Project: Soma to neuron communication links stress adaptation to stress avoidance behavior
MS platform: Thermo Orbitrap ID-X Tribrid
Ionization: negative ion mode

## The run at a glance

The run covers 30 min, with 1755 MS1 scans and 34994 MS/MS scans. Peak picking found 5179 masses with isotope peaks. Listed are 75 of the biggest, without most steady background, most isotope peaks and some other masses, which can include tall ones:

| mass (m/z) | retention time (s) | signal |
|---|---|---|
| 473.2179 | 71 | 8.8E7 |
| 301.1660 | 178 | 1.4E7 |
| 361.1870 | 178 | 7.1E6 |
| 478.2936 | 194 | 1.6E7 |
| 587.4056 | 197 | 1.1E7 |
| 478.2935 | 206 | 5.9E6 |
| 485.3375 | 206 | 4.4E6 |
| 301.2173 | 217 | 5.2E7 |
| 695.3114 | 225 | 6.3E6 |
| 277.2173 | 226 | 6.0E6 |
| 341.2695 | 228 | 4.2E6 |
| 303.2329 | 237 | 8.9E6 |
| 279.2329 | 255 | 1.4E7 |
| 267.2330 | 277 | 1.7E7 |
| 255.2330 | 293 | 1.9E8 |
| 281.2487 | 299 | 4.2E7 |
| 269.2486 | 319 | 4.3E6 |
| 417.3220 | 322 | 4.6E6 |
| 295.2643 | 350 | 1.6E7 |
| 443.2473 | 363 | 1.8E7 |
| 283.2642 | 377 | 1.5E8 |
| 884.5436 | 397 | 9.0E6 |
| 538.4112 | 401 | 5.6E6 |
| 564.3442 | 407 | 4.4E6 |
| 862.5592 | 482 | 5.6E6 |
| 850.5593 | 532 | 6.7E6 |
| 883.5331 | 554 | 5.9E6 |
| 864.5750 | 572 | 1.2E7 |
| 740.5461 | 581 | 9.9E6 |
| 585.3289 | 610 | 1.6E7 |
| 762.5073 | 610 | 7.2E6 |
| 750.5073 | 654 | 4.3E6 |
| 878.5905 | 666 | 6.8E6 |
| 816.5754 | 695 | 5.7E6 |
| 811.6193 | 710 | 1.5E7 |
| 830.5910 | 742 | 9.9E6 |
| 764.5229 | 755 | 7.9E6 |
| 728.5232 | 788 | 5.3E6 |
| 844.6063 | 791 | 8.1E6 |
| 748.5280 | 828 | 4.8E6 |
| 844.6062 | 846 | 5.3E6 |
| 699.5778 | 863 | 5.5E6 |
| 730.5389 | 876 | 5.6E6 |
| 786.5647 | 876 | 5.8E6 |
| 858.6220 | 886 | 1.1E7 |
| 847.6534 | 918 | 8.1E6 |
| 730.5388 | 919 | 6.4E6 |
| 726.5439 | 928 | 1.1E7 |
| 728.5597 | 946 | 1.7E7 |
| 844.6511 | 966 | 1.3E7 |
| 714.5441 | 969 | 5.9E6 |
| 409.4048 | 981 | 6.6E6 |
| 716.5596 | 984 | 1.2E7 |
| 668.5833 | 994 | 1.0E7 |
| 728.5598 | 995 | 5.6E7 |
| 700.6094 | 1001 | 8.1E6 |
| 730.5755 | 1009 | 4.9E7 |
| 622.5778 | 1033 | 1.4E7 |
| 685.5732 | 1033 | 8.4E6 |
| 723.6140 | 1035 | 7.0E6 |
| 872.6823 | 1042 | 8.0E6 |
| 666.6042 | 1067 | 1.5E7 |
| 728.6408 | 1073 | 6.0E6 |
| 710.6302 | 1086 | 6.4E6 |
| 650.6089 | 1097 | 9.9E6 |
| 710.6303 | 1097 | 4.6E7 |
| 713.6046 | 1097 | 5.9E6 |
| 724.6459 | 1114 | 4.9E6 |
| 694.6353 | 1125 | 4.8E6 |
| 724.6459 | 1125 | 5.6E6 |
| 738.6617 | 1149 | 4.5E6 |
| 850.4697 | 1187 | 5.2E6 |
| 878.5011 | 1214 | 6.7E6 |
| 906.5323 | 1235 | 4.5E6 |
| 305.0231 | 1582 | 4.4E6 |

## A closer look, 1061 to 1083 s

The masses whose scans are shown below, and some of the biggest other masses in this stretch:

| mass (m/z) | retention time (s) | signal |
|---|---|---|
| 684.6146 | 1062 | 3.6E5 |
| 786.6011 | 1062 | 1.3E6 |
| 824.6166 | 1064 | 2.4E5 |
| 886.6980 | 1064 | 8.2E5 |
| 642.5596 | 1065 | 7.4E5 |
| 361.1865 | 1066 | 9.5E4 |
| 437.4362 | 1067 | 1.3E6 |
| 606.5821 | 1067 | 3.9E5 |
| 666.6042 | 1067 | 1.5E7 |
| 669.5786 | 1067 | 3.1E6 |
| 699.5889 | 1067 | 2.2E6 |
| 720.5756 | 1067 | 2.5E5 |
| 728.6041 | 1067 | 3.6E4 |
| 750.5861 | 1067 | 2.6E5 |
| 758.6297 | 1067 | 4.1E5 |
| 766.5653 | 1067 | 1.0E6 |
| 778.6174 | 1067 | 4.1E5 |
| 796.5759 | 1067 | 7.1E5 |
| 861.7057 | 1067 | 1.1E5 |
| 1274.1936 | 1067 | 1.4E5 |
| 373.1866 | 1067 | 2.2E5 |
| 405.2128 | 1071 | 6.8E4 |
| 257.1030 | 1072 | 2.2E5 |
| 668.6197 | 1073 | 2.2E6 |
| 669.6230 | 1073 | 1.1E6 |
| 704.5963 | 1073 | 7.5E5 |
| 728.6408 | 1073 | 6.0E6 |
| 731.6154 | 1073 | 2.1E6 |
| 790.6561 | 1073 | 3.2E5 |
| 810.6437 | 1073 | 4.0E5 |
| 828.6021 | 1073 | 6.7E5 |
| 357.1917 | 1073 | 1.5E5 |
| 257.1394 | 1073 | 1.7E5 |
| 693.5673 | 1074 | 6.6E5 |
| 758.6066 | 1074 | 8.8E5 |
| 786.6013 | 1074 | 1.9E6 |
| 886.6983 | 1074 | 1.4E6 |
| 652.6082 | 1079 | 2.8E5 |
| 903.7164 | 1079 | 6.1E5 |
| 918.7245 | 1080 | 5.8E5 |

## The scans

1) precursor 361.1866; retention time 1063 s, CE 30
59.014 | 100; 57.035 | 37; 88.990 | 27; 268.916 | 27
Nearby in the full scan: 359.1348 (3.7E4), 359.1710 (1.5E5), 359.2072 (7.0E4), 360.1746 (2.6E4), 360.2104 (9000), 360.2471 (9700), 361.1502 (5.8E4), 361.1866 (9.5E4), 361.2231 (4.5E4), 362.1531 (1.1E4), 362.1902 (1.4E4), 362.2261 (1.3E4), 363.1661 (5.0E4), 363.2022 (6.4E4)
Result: Composition C17H29O8-; not identified further. Confidence 0.96.
Peaks: 59.014: C2H3O2- | 57.035: C3H5O-

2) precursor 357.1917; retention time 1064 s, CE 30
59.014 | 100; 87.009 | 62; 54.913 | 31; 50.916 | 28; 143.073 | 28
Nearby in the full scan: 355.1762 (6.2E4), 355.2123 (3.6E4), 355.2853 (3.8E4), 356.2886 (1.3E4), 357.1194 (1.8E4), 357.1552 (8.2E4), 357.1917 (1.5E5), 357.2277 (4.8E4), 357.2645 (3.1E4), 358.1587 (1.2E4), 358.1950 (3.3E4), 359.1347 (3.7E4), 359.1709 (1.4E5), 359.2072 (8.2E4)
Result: Composition C18H29O7-; not identified further. Confidence 0.90.
Peaks: 87.009: C3H3O3- | 59.014: C2H3O2-

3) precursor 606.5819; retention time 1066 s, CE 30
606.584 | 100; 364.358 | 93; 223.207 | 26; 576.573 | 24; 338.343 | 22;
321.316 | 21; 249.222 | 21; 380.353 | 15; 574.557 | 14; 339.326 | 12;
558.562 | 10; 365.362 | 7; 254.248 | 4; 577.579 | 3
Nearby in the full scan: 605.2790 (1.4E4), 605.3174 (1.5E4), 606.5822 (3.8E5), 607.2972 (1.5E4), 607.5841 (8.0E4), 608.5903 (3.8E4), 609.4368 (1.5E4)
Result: Composition C39H76NO3-; not identified further. Confidence 1.00. Likely class: Sphingolipids.
Peaks: 606.584: C39H76NO3- (precursor) | 576.573: C38H74NO2- (loss of CH2O) | 574.557: C38H72NO2- (loss of CH4O) | 558.562: C38H72NO- (loss of CH4O2) | 380.353: C24H46NO2- | 364.358: C24H46NO- | 339.326: C22H43O2- | 338.343: C22H44NO- | 321.316: C22H41O- | 254.248: C16H32NO- | 249.222: C17H29O- | 223.207: C15H27O-

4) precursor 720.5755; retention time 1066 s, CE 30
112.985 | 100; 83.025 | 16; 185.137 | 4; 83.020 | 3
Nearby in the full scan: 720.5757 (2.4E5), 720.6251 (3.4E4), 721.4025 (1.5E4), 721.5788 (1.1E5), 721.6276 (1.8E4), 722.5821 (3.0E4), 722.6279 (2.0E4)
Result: Comes out with scan 3, and together they fit one molecule, C39H77NO3, as [M-H]- there and [M+CF3COO]- here. So this ion is probably C41H77F3NO5-.
Peaks: 112.985: C2F3O2-

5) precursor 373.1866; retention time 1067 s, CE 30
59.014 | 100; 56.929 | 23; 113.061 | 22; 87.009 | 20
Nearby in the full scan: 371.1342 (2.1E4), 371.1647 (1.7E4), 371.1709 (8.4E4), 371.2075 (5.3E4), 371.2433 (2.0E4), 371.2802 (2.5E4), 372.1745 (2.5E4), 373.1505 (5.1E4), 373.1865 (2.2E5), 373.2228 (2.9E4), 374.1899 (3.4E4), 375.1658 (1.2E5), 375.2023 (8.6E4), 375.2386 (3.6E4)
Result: Composition C18H29O8-; not identified further. Confidence 0.90.
Peaks: 113.061: C6H9O2- | 87.009: C3H3O3- | 59.014: C2H3O2-

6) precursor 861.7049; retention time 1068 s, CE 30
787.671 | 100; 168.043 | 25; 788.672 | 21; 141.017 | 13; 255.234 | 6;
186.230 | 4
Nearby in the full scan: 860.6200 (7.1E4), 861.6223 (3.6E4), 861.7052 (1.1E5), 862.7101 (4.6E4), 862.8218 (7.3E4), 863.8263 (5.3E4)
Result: [M+CH3COO]- of SM 41:0;O2, C46H95N2O6P. Confidence 0.98.
Peaks: 787.671: C45H92N2O6P- (loss of C3H6O2) | 255.234: C16H31O2- | 168.043: C4H11NO4P-

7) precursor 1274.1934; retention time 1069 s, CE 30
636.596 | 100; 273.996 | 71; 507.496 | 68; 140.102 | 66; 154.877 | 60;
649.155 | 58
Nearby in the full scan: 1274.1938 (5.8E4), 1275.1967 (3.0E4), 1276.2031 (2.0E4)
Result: Tentative composition C80H157N2O8-. Another ion of the same compound would help confirm this. Much of the strong signal is not assigned to this ion.

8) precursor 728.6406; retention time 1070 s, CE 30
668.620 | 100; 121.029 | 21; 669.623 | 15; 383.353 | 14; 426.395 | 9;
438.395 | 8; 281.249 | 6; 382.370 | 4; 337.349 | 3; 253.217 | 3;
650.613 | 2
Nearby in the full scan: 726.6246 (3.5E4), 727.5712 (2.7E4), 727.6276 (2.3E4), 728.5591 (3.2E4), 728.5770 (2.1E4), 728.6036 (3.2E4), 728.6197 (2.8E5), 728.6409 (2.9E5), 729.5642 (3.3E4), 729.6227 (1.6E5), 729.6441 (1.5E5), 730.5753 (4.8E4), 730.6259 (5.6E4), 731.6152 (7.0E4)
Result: C43H86NO7-; most likely C41H83NO5 as [M+CH3COO]-. No structure assigned. Confidence 0.99. Likely class: Sphingolipids.
Peaks: 668.620: C41H82NO5- (loss of C2H4O2) | 438.395: C27H52NO3- | 426.395: C26H52NO3- | 383.353: C24H47O3- | 281.249: C18H33O2- | 121.029: C7H5O2-

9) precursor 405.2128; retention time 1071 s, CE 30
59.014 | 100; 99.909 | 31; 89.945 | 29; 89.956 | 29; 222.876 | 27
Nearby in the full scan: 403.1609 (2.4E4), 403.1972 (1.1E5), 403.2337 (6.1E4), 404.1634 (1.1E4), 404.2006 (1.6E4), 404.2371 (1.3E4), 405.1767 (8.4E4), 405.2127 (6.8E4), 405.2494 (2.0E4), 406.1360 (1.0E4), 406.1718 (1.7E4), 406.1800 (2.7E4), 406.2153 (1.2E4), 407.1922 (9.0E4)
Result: Tentative composition C19H33O9-. The spectrum may be mixed.

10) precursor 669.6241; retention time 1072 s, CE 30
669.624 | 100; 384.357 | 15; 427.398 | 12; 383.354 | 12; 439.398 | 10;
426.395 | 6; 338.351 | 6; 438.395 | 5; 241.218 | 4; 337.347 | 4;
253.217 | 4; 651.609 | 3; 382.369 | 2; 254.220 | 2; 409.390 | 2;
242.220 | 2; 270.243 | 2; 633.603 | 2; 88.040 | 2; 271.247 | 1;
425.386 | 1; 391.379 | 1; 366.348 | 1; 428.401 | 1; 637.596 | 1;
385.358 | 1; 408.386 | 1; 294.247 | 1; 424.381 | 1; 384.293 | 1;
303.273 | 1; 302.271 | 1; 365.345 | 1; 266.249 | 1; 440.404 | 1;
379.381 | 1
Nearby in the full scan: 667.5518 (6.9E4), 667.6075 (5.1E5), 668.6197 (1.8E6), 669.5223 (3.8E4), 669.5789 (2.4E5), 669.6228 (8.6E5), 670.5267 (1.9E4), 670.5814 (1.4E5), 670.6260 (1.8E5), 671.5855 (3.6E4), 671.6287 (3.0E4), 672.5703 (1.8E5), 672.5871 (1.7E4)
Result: Tentative composition C41H82NO5-. What was isolated is the M+1 isotope of that ion.

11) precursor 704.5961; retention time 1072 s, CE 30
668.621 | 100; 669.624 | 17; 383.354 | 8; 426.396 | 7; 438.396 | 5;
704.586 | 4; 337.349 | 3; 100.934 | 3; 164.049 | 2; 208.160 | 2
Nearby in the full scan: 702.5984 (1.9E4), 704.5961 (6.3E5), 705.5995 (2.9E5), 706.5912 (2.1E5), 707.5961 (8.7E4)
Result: Appears at about the same time as scan 8, and together they fit one molecule, C41H83NO5, as [M+CH3COO]- there and [M+Cl]- here. [M+Cl]- of Cer 41:0;O4, C41H83NO5. Confidence 0.98.
Peaks: 668.621: C41H82NO5- (loss of HCl) | 426.396: C26H52NO3- | 383.354: C24H47O3-

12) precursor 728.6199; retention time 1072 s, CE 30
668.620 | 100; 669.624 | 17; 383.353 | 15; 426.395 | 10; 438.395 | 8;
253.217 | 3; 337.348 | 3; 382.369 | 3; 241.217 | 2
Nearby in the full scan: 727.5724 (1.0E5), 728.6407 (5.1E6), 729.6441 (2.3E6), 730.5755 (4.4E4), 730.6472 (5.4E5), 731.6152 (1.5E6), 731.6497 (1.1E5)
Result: Precursor ion composition C46H82NO5-; no structure assigned.
Peaks: 438.395: C27H52NO3- | 426.395: C26H52NO3- | 383.353: C24H47O3-

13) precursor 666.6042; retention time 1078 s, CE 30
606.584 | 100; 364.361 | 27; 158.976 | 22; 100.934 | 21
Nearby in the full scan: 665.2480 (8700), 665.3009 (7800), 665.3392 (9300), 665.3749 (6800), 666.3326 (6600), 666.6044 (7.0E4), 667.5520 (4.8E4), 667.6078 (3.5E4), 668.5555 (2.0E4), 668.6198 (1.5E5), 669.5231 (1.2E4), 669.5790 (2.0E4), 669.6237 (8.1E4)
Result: [M+CH3COO]- of Cer 39:1;O2, C39H77NO3. Confidence 0.92.
Peaks: 606.584: C39H76NO3- (loss of C2H4O2)

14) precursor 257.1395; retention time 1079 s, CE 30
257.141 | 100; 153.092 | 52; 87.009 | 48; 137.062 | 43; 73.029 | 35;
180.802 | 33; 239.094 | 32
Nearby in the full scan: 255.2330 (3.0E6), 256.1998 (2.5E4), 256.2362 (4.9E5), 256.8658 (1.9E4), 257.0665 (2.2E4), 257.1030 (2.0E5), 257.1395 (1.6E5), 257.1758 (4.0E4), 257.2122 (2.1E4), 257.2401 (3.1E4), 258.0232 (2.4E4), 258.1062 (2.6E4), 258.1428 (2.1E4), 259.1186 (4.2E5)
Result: Composition C13H21O5-; not identified further. Confidence 0.90.
Peaks: 257.141: C13H21O5- (precursor) | 153.092: C9H13O2- (loss of C4H8O3) | 137.062: C8H9O2- (loss of C5H12O3) | 87.009: C3H3O3- (loss of C10H18O2) | 73.029: C3H5O2- (loss of C10H16O3)

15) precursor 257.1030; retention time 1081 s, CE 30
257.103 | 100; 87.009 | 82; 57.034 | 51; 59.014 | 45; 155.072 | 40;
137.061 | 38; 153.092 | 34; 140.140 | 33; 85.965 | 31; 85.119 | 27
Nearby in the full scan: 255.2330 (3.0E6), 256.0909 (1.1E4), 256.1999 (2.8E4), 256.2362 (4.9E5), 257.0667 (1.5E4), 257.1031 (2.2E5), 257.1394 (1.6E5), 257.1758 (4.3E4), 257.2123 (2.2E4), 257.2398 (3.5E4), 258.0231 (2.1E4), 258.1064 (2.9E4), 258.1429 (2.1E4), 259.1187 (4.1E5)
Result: Composition C12H17O6-; not identified further. Confidence 0.99.
Peaks: 257.103: C12H17O6- (precursor) | 155.072: C8H11O3- (loss of C4H6O3) | 153.092: C9H13O2- (loss of C3H4O4) | 137.061: C8H9O2- (loss of C4H8O4) | 87.009: C3H3O3- (loss of C9H14O3) | 59.014: C2H3O2- (loss of C10H14O4) | 57.034: C3H5O-

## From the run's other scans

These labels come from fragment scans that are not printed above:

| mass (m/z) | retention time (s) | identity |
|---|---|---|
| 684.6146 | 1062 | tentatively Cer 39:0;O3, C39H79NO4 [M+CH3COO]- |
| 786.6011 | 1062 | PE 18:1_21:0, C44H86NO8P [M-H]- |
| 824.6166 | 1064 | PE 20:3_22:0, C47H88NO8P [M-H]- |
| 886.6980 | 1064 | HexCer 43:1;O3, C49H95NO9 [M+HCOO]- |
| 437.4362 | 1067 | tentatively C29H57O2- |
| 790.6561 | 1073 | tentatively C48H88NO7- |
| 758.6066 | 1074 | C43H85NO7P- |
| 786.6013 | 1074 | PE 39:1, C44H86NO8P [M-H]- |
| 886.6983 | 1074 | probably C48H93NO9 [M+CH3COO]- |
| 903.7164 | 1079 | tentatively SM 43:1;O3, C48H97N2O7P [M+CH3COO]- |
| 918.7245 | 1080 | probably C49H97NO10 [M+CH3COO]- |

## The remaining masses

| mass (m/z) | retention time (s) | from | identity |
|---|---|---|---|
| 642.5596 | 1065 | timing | probably [M+Cl]- of the molecule that gives 666.6042 (Cer 39:1;O2) |
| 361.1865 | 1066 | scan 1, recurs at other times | C17H29O8- (perhaps background, or a peak's tail) |
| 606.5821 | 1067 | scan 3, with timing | probably [M-H]- of the molecule that gives 666.6042 (Cer 39:1;O2) |
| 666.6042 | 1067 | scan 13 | Cer 39:1;O2, C39H77NO3 [M+CH3COO]- |
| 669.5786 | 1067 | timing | probably [M+NO3]- of the molecule that gives 666.6042 (Cer 39:1;O2) |
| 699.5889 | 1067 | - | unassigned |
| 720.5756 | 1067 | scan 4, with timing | probably [M+CF3COO]- of the molecule that gives 666.6042 (Cer 39:1;O2) |
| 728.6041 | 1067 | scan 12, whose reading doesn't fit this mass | unassigned |
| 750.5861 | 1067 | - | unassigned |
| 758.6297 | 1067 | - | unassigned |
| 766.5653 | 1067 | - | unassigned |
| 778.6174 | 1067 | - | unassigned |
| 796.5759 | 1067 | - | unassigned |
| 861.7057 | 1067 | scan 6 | SM 41:0;O2, C46H95N2O6P [M+CH3COO]- |
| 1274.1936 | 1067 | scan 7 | tentatively C80H157N2O8- (the spectrum may be mixed) |
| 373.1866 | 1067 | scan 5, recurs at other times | C18H29O8- (perhaps background, or a peak's tail) |
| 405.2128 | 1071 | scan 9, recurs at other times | tentatively C19H33O9- (the spectrum may be mixed) (perhaps background, or a peak's tail) |
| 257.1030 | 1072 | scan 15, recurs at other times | C12H17O6- (perhaps background, or a peak's tail) |
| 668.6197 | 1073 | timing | probably [M-H]- of the molecule that gives 704.5963 (Cer 41:0;O4) |
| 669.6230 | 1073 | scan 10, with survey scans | probably an isotope peak of 668.6197 |
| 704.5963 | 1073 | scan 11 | Cer 41:0;O4, C41H83NO5 [M+Cl]- |
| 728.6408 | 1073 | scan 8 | probably C41H83NO5 [M+CH3COO]- |
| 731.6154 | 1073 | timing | probably [M+NO3]- of the molecule that gives 704.5963 (Cer 41:0;O4) |
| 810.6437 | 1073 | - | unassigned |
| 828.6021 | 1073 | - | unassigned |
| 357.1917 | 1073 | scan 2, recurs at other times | C18H29O7- (perhaps background, or a peak's tail) |
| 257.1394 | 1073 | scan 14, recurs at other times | C13H21O5- (perhaps background, or a peak's tail) |
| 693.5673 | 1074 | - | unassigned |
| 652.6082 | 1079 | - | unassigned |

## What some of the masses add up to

- At 1067 s, 5 masses probably come from one molecule, Cer 39:1;O2 (C39H77NO3): 666.6042 [M+CH3COO]-, 606.5821 [M-H]-, 642.5596 [M+Cl]-, 669.5786 [M+NO3]- and 720.5756 [M+CF3COO]-.
- At 1073 s, 3 masses probably come from one molecule, Cer 41:0;O4 (C41H83NO5): 704.5963 [M+Cl]-, 668.6197 [M-H]- and 731.6154 [M+NO3]-.